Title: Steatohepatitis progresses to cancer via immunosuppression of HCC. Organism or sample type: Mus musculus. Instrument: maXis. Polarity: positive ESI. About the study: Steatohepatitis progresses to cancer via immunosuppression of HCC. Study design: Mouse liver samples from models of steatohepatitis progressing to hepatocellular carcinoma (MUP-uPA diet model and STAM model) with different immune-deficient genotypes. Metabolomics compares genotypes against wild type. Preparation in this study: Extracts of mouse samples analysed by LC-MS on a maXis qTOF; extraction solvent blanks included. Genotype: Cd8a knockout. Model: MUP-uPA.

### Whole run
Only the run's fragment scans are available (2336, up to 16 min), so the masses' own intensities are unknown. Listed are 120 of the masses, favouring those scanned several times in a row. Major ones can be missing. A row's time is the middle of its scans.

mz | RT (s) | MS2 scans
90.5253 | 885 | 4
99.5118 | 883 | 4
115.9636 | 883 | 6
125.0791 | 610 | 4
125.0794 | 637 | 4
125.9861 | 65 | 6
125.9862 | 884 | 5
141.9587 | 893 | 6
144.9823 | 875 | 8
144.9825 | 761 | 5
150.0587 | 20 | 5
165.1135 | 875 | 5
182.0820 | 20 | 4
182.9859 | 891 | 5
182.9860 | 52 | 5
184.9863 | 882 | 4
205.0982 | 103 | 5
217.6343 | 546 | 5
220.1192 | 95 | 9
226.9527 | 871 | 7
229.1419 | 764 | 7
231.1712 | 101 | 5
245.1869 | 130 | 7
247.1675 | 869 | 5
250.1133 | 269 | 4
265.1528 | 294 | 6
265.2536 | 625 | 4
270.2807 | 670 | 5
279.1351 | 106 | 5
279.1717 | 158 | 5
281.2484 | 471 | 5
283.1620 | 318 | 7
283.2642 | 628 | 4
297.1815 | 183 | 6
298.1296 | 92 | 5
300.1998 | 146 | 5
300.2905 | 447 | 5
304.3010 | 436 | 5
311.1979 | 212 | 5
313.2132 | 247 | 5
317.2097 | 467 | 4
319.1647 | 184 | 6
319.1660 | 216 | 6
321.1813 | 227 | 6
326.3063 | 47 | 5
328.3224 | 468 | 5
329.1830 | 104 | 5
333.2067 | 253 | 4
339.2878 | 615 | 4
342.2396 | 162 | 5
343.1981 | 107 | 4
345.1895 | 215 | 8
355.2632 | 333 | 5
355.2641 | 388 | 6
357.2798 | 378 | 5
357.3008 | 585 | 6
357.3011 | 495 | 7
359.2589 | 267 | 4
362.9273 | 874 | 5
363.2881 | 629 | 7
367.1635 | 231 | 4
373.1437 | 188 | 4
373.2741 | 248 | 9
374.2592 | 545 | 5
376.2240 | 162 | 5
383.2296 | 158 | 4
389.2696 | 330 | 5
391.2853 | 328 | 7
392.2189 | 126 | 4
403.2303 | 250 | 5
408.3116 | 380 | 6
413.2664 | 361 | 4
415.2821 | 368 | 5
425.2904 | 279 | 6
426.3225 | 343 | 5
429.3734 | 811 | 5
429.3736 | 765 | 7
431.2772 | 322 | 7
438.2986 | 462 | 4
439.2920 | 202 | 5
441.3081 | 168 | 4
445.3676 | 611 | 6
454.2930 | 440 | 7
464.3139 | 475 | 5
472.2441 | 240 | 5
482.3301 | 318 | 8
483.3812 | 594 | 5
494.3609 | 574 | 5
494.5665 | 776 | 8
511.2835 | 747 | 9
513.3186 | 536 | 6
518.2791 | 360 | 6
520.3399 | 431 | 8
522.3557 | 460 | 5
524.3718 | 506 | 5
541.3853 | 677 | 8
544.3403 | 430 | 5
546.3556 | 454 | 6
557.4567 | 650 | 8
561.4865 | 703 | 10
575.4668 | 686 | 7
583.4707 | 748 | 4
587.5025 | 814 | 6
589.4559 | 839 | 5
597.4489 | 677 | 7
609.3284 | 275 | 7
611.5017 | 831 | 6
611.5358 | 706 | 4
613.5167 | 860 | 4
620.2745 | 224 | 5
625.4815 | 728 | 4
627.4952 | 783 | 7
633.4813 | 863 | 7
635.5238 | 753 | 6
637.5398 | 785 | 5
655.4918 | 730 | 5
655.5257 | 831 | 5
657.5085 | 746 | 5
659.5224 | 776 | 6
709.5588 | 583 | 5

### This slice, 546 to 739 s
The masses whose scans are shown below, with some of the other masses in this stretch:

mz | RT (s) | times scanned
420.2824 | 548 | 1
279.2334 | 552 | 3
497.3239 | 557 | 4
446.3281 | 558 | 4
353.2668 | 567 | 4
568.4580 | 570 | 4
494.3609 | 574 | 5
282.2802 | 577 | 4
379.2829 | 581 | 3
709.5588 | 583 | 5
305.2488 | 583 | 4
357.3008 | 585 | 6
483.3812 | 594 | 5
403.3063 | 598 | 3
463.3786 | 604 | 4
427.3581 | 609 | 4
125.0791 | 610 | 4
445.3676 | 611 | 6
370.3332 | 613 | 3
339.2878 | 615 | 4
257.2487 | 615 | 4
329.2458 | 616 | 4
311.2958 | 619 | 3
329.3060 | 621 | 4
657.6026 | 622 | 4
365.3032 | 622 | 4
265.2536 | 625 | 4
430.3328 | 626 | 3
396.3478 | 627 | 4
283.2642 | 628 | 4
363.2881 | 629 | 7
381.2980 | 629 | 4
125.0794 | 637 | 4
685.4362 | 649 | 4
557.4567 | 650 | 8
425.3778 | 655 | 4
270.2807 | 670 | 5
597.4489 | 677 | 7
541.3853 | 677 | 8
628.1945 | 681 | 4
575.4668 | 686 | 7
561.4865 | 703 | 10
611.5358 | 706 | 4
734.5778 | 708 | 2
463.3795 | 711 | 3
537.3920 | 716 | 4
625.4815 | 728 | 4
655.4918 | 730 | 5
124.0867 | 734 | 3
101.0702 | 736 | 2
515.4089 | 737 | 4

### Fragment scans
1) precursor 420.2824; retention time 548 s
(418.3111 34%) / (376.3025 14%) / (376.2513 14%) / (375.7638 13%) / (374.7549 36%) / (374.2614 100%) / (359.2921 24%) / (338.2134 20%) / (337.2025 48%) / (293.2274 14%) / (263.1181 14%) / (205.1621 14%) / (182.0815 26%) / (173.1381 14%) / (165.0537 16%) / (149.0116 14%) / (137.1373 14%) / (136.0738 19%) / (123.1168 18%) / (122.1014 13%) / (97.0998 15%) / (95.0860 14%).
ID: Fragments with one fitting formula: 123.1168 C9H15+, 97.0998 C7H13+, 95.0860 C7H11+.

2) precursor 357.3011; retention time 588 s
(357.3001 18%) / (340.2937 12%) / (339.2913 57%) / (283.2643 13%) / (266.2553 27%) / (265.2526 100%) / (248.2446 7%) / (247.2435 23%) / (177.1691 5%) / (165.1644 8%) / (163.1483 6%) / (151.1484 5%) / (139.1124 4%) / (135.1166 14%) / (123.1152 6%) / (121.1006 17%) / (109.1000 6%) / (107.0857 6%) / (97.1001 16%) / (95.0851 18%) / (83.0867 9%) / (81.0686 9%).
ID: Level 3: C21H40O4 | [M+H]+ | MG 18:1 or isomer. Double-bond position and branching are not determined.
Peak assignments: 81.0686 C6H9+; 83.0867 C6H11+; 95.0851 C7H11+; 97.1001 C7H13+; 107.0857 C8H11+; 109.1000 C8H13+; 121.1006 C9H13+; 123.1152 C9H15+; 135.1166 C10H15+; 139.1124 C9H15O+; 151.1484 C11H19+; 163.1483 C12H19+; 165.1644 C12H21+ (C9H20O4 lost); 247.2435 C18H31+; 265.2526 C18H33O+ (C3H8O3 lost); 283.2643 C18H35O2+ (C3H6O2 lost); 339.2913 C21H39O3+ (H2O lost); 357.3001 C21H41O4+ (precursor)

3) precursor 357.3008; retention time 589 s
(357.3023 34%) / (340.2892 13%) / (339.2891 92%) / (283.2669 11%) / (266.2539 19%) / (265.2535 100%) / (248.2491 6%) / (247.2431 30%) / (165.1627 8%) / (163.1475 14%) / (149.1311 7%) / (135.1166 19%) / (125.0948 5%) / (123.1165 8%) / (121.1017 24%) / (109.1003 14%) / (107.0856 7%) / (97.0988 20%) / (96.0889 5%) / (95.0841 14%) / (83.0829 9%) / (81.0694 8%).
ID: [M+H]+ of MG 18:1, C21H40O4; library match, given at the level the spectrum supports. Double-bond position and branching are not determined.
Peak assignments: 81.0694 C6H9+; 95.0841 C7H11+; 107.0856 C8H11+; 109.1003 C8H13+; 121.1017 C9H13+; 123.1165 C9H15+; 125.0948 C8H13O+; 135.1166 C10H15+; 149.1311 C11H17+; 163.1475 C12H19+; 165.1627 C12H21+ (C9H20O4 lost); 247.2431 C18H31+; 265.2535 C18H33O+ (C3H8O3 lost); 339.2891 C21H39O3+ (H2O lost); 357.3023 C21H41O4+ (precursor)

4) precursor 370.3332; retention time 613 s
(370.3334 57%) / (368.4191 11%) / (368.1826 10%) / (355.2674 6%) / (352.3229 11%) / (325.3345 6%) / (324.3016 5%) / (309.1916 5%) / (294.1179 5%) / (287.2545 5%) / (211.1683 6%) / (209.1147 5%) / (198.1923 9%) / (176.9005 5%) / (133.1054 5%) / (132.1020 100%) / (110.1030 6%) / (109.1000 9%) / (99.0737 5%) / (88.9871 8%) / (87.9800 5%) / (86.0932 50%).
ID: The ion is C22H44NO3+. Confidence 0.99.
Peak assignments: 109.1000 C8H13+; 132.1020 C6H14NO2+; 211.1683 C13H23O2+ (C9H21NO lost); 352.3229 C22H42NO2+ (H2O lost); 370.3334 C22H44NO3+ (precursor)

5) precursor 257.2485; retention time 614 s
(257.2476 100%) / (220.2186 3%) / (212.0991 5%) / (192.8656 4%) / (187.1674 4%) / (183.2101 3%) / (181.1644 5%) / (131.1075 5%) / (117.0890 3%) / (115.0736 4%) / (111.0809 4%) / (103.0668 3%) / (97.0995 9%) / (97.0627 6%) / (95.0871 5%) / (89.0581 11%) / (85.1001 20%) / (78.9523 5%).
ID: C16H33O2+; most likely C16H32O2 as [M+H]+. No structure assigned. Confidence 0.90. Class: Fatty Acyls.
Peak assignments: 85.1001 C6H13+ (C10H20O2 lost); 97.0995 C7H13+ (C9H20O2 lost); 111.0809 C7H11O+; 131.1075 C7H15O2+ (C9H18 lost); 183.2101 C13H27+ (C3H6O2 lost); 187.1674 C11H23O2+ (C5H10 lost); 257.2476 C16H33O2+ (precursor)

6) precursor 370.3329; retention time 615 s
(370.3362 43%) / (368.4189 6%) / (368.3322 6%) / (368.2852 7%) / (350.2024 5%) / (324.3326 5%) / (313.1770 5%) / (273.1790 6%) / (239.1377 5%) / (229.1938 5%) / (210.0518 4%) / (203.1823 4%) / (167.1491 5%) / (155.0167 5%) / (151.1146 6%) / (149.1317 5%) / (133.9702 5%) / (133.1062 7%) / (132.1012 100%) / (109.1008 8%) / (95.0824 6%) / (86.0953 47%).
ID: The ion is C22H44NO3+. Confidence 1.00.
Peak assignments: 86.0953 C5H12N+; 109.1008 C8H13+; 132.1012 C6H14NO2+; 149.1317 C11H17+

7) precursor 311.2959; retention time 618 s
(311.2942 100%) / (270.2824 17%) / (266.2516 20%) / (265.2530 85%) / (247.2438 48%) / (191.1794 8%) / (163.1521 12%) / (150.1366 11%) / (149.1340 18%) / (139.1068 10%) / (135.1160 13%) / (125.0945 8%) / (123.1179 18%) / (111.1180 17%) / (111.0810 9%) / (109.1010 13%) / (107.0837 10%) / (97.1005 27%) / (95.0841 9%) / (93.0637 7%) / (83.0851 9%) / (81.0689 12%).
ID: C20H39O2+; most likely C20H38O2 as [M+H]+. No structure assigned. Confidence 0.93.
Peak assignments: 81.0689 C6H9+; 83.0851 C6H11+; 95.0841 C7H11+; 97.1005 C7H13+; 109.1010 C8H13+; 111.0810 C7H11O+; 111.1180 C8H15+; 123.1179 C9H15+ (C11H24O2 lost); 125.0945 C8H13O+ (C12H26O lost); 135.1160 C10H15+; 247.2438 C18H31+; 265.2530 C18H33O+ (C2H6O lost); 311.2942 C20H39O2+ (precursor)

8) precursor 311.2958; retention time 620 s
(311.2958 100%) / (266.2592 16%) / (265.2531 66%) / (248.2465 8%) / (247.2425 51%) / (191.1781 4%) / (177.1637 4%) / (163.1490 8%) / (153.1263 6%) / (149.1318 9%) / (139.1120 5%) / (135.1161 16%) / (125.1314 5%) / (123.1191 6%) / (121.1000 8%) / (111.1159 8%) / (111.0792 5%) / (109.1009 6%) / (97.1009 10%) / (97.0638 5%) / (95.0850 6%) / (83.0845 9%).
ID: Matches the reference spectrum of FA 18:1 ethyl ester: C20H38O2, ion [M+H]+.
Peak assignments: 83.0845 C6H11+; 95.0850 C7H11+; 97.0638 C6H9O+; 97.1009 C7H13+; 109.1009 C8H13+; 111.0792 C7H11O+; 111.1159 C8H15+; 121.1000 C9H13+; 125.1314 C9H17+ (C11H22O2 lost); 135.1161 C10H15+; 139.1120 C9H15O+ (C11H24O lost); 149.1318 C11H17+; 153.1263 C10H17O+ (C10H22O lost); 163.1490 C12H19+; 247.2425 C18H31+; 265.2531 C18H33O+ (C2H6O lost); 311.2958 C20H39O2+ (precursor)

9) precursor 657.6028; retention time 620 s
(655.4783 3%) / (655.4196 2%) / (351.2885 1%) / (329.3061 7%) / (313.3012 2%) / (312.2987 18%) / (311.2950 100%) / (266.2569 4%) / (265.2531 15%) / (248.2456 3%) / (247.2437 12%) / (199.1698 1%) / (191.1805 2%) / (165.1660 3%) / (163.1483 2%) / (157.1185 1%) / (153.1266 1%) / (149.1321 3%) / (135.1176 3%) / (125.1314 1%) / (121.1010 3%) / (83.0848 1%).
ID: The ion is C40H81O6+. Confidence 0.99.
Peak assignments: 247.2437 C18H31+; 265.2531 C18H33O+; 311.2950 C20H39O2+; 329.3061 C20H41O3+

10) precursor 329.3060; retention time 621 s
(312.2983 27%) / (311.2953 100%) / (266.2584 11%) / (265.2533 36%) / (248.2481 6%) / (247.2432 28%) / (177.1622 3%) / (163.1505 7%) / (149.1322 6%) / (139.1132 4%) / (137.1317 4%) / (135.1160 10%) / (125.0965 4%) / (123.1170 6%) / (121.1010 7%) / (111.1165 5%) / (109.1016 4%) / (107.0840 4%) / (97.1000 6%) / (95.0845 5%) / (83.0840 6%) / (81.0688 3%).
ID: C20H41O3+; most likely C20H40O3 as [M+H]+. No structure assigned. Confidence 1.00.
Structure candidates for C20H40O3 [M+H]+, most likely first: ethyl 12-hydroxyoctadecanoate, CCCCCCC(O)CCCCCCCCCCC(=O)OCC 0.09; ethyl 10-hydroxyoctadecanoate, CCCCCCCCC(O)CCCCCCCCC(=O)OCC 0.07; ethyl 9-hydroxyoctadecanoate, CCCCCCCCCC(O)CCCCCCCC(=O)OCC 0.06; something else 0.78
Peak assignments: 83.0840 C6H11+; 95.0845 C7H11+; 97.1000 C7H13+; 107.0840 C8H11+; 111.1165 C8H15+; 121.1010 C9H13+; 123.1170 C9H15+; 125.0965 C8H13O+; 135.1160 C10H15+; 149.1322 C11H17+; 247.2432 C18H31+; 265.2533 C18H33O+; 311.2953 C20H39O2+ (H2O lost)

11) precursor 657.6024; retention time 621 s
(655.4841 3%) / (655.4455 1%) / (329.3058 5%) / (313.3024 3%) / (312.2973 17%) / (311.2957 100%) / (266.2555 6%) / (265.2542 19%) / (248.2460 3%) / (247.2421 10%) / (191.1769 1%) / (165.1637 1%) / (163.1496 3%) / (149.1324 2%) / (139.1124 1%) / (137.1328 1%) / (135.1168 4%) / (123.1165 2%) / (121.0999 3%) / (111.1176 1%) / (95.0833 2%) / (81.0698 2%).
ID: Elutes with scan 10, and together they fit one molecule, C20H40O3, as [M+H]+ there and [2M+H]+ here. So this ion is probably C40H81O6+.
Peak assignments: 247.2421 C18H31+; 265.2542 C18H33O+; 311.2957 C20H39O2+; 329.3058 C20H41O3+

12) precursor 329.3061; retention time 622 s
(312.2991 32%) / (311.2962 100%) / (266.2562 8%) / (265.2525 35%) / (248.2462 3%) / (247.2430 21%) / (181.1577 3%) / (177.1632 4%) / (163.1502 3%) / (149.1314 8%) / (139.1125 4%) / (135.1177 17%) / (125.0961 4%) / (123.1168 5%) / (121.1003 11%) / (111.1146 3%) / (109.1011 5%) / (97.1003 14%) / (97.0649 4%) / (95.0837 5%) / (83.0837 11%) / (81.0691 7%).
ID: C20H41O3+; most likely C20H40O3 as [M+H]+. No structure assigned. Confidence 0.99.
Structure candidates for C20H40O3 [M+H]+, most likely first: ethyl 12-hydroxyoctadecanoate, CCCCCCC(O)CCCCCCCCCCC(=O)OCC 0.09; ethyl 10-hydroxyoctadecanoate, CCCCCCCCC(O)CCCCCCCCC(=O)OCC 0.07; ethyl 9-hydroxyoctadecanoate, CCCCCCCCCC(O)CCCCCCCC(=O)OCC 0.06; something else 0.78
Peak assignments: 81.0691 C6H9+; 97.0649 C6H9O+; 97.1003 C7H13+; 109.1011 C8H13+; 121.1003 C9H13+; 123.1168 C9H15+; 135.1177 C10H15+; 149.1314 C11H17+; 247.2430 C18H31+; 265.2525 C18H33O+; 311.2962 C20H39O2+ (H2O lost)

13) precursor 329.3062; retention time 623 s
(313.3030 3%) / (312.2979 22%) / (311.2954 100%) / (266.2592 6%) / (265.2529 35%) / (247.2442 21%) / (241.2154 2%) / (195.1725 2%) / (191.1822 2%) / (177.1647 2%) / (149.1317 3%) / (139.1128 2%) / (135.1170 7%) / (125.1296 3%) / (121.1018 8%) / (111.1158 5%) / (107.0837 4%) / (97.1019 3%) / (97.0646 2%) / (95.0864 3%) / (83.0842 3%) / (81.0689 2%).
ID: Level 3: related to the [M+H]+ ion of Methyl 12-hydroxyoctadecanoate, CCCCCCC(O)CCCCCCCCCCC(=O)OC, with +CH2 (+14.0157 Da). Ion C20H41O3+, neutral C20H40O3. Reads as one more CH2 (methylated form or homolog). The formula is firmer than the structure.
Peak assignments: 81.0689 C6H9+; 83.0842 C6H11+; 95.0864 C7H11+; 97.0646 C6H9O+; 97.1019 C7H13+; 111.1158 C8H15+; 121.1018 C9H13+; 135.1170 C10H15+; 139.1128 C9H15O+; 149.1317 C11H17+; 177.1647 C13H21+; 241.2154 C15H29O2+ (C5H12O lost); 247.2442 C18H31+; 265.2529 C18H33O+; 311.2954 C20H39O2+ (H2O lost)

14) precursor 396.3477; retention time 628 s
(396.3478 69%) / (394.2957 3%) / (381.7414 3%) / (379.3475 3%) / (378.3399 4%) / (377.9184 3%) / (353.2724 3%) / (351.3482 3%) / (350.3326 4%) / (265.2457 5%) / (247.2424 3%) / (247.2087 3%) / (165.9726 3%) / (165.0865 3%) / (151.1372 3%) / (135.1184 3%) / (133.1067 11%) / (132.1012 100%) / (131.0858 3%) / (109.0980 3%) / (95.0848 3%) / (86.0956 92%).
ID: [M+H]+ of C24H45NO3. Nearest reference: FA 18:1 amide of leucine; the fit is partial. The chain is known only by its carbons and double bonds.
Peak assignments: 86.0956 C5H12N+; 95.0848 C7H11+; 132.1012 C6H14NO2+; 247.2424 C18H31+ (C6H15NO3 lost); 396.3478 C24H46NO3+ (precursor)

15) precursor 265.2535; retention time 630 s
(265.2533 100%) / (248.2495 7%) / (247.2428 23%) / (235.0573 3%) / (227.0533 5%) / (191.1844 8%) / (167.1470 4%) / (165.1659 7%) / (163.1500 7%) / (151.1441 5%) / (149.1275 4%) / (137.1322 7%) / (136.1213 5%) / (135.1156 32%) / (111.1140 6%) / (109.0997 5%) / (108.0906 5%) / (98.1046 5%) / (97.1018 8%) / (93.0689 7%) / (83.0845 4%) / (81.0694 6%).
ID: The ion is C18H33O+. Confidence 1.00.
Peak assignments: 81.0694 C6H9+ (C12H24O lost); 83.0845 C6H11+ (C12H22O lost); 93.0689 C7H9+ (C11H24O lost); 97.1018 C7H13+ (C11H20O lost); 109.0997 C8H13+ (C10H20O lost); 135.1156 C10H15+ (C8H18O lost); 137.1322 C10H17+ (C8H16O lost); 247.2428 C18H31+ (H2O lost); 265.2533 C18H33O+ (precursor)

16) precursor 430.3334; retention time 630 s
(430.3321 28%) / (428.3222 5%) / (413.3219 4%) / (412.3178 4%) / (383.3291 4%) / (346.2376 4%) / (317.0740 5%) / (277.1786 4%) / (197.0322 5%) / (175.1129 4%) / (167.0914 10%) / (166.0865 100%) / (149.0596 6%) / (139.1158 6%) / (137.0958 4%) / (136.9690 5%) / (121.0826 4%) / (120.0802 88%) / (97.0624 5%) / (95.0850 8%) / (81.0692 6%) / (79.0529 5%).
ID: C27H44NO3+; most likely C27H43NO3 as [M+H]+. No structure assigned. Confidence 0.93. Class: Carboxylic acids and derivatives.
Peak assignments: 79.0529 C6H7+; 81.0692 C6H9+; 95.0850 C7H11+; 120.0802 C8H10N+; 149.0596 C9H9O2+; 166.0865 C9H12NO2+; 175.1129 C12H15O+; 430.3321 C27H44NO3+ (precursor)

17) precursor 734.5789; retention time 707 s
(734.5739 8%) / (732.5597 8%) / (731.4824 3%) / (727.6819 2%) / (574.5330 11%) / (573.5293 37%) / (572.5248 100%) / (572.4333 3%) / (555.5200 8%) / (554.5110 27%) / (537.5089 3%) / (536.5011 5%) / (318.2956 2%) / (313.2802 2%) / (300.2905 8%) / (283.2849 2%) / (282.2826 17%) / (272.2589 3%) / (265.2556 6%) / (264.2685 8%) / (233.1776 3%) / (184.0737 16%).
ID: C40H80NO10+; most likely C40H79NO10 as [M+H]+. No structure assigned. Confidence 0.98.
Peak assignments: 264.2685 C18H34N+; 300.2905 C18H38NO2+; 536.5011 C34H66NO3+ (C6H14O7 lost); 554.5110 C34H68NO4+ (C6H12O6 lost); 572.5248 C34H70NO5+ (C6H10O5 lost); 734.5739 C40H80NO10+ (precursor)

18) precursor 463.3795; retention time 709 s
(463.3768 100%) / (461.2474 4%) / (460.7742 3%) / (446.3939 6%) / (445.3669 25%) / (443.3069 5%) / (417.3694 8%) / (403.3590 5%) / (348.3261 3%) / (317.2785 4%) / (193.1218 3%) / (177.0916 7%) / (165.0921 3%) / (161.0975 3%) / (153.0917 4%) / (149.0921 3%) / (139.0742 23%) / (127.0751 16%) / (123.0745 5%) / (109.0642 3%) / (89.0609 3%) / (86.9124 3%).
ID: The ion is C29H51O4+. Confidence 0.90.
Peak assignments: 109.0642 C7H9O+; 127.0751 C7H11O2+; 139.0742 C8H11O2+; 153.0917 C9H13O2+; 161.0975 C11H13O+; 165.0921 C10H13O2+; 177.0916 C11H13O2+; 193.1218 C12H17O2+; 403.3590 C27H47O2+ (C2H4O2 lost); 417.3694 C28H49O2+ (CH2O2 lost); 445.3669 C29H49O3+ (H2O lost)

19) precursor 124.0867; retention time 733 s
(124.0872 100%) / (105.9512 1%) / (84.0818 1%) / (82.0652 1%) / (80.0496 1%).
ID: C6H10N3+; most likely C6H9N3 as [M+H]+. No structure assigned. Confidence 0.96.
Structure candidates for C6H9N3 [M+H]+, most likely first: 2-amino-4,6-dimethylpyrimidine, Cc1cc(C)nc(N)n1 0.37; 6,7-dimethyl-1H-1,2,4-triazepine, CC1=C(C)NN=CN=C1 0.06; something else 0.57
Peak assignments: 80.0496 C5H6N+ (CH4N2 lost); 82.0652 C5H8N+ (CH2N2 lost); 84.0818 C5H10N+ (CN2 lost); 124.0872 C6H10N3+ (precursor)

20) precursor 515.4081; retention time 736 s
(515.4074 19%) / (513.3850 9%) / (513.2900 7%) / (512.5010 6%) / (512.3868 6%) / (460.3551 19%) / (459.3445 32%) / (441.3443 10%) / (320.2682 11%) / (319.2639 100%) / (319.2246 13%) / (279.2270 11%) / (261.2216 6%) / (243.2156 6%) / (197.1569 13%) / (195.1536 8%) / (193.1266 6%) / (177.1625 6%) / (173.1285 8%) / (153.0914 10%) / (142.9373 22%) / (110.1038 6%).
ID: Ion formula probably C33H55O4+. This scan alone may not settle the call. Confidence 0.81.
Peak assignments: 153.0914 C9H13O2+; 177.1625 C13H21+; 261.2216 C18H29O+; 319.2246 C20H31O3+ (C13H24O lost); 319.2639 C21H35O2+ (C12H20O2 lost); 459.3445 C29H47O4+ (C4H8 lost); 515.4074 C33H55O4+ (precursor)

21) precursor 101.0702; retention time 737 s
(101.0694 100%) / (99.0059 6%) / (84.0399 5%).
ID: Ion formula probably C4H9N2O+. This scan alone may not settle the call.

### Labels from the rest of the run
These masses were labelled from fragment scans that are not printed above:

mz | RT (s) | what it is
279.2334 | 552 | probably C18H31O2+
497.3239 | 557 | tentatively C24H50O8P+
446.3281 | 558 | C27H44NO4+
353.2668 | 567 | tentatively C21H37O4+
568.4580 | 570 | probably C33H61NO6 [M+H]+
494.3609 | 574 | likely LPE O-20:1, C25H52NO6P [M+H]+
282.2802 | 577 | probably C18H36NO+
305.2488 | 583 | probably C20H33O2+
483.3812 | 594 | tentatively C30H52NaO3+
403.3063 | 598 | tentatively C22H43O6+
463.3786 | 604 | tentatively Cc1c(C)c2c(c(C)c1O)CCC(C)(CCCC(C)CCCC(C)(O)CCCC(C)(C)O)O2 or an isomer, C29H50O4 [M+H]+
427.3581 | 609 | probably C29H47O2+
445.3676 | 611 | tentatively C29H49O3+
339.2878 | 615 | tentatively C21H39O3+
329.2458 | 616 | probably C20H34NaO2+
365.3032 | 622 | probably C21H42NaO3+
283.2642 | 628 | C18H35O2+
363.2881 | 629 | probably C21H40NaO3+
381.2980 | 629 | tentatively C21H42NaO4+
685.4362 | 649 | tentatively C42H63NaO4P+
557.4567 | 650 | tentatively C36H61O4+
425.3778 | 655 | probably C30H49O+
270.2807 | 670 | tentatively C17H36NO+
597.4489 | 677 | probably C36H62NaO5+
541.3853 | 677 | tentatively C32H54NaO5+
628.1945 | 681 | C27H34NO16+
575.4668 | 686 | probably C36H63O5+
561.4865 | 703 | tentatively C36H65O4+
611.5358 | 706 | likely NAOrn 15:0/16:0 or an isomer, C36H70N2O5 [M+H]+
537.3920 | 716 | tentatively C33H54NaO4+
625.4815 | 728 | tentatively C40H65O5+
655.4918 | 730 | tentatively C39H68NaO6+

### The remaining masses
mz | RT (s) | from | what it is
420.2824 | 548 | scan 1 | not assigned
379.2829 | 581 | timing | probably [M+Na]+ of the molecule that gives 357.3008 (putatively MG 18:1)
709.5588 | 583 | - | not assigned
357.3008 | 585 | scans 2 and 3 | putatively MG 18:1, C21H40O4 [M+H]+
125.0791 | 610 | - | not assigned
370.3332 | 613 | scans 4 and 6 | C22H44NO3+
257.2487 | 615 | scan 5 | probably C16H32O2 [M+H]+
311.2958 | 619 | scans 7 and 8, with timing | putatively FA 18:1 ethyl ester, C20H38O2 [M+H]+, though it may just be [M+H-H2O]+ of the molecule that gives 329.3060 (C20H40O3)
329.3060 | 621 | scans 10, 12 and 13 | probably C20H40O3 [M+H]+
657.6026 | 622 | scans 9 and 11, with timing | probably [2M+H]+ of the molecule that gives 329.3060 (C20H40O3)
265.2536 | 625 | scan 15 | C18H33O+
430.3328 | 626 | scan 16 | probably C27H43NO3 [M+H]+
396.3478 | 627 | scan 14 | tentatively FA 18:1 amide of leucine or an isomer, C24H45NO3 [M+H]+
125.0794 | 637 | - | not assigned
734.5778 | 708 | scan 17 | probably C40H79NO10 [M+H]+
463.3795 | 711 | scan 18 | C29H51O4+
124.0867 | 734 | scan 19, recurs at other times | probably C6H9N3 [M+H]+ (perhaps background, or a peak's tail)
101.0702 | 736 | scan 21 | tentatively C4H9N2O+
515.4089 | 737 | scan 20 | tentatively C33H55O4+

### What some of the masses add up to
- At 585 s, 2 masses probably come from one molecule, putatively MG 18:1 (C21H40O4): 357.3008 [M+H]+ and 379.2829 [M+Na]+.
- At 621 s, 2 masses probably come from one molecule, C20H40O3: 329.3060 [M+H]+ and 657.6026 [2M+H]+.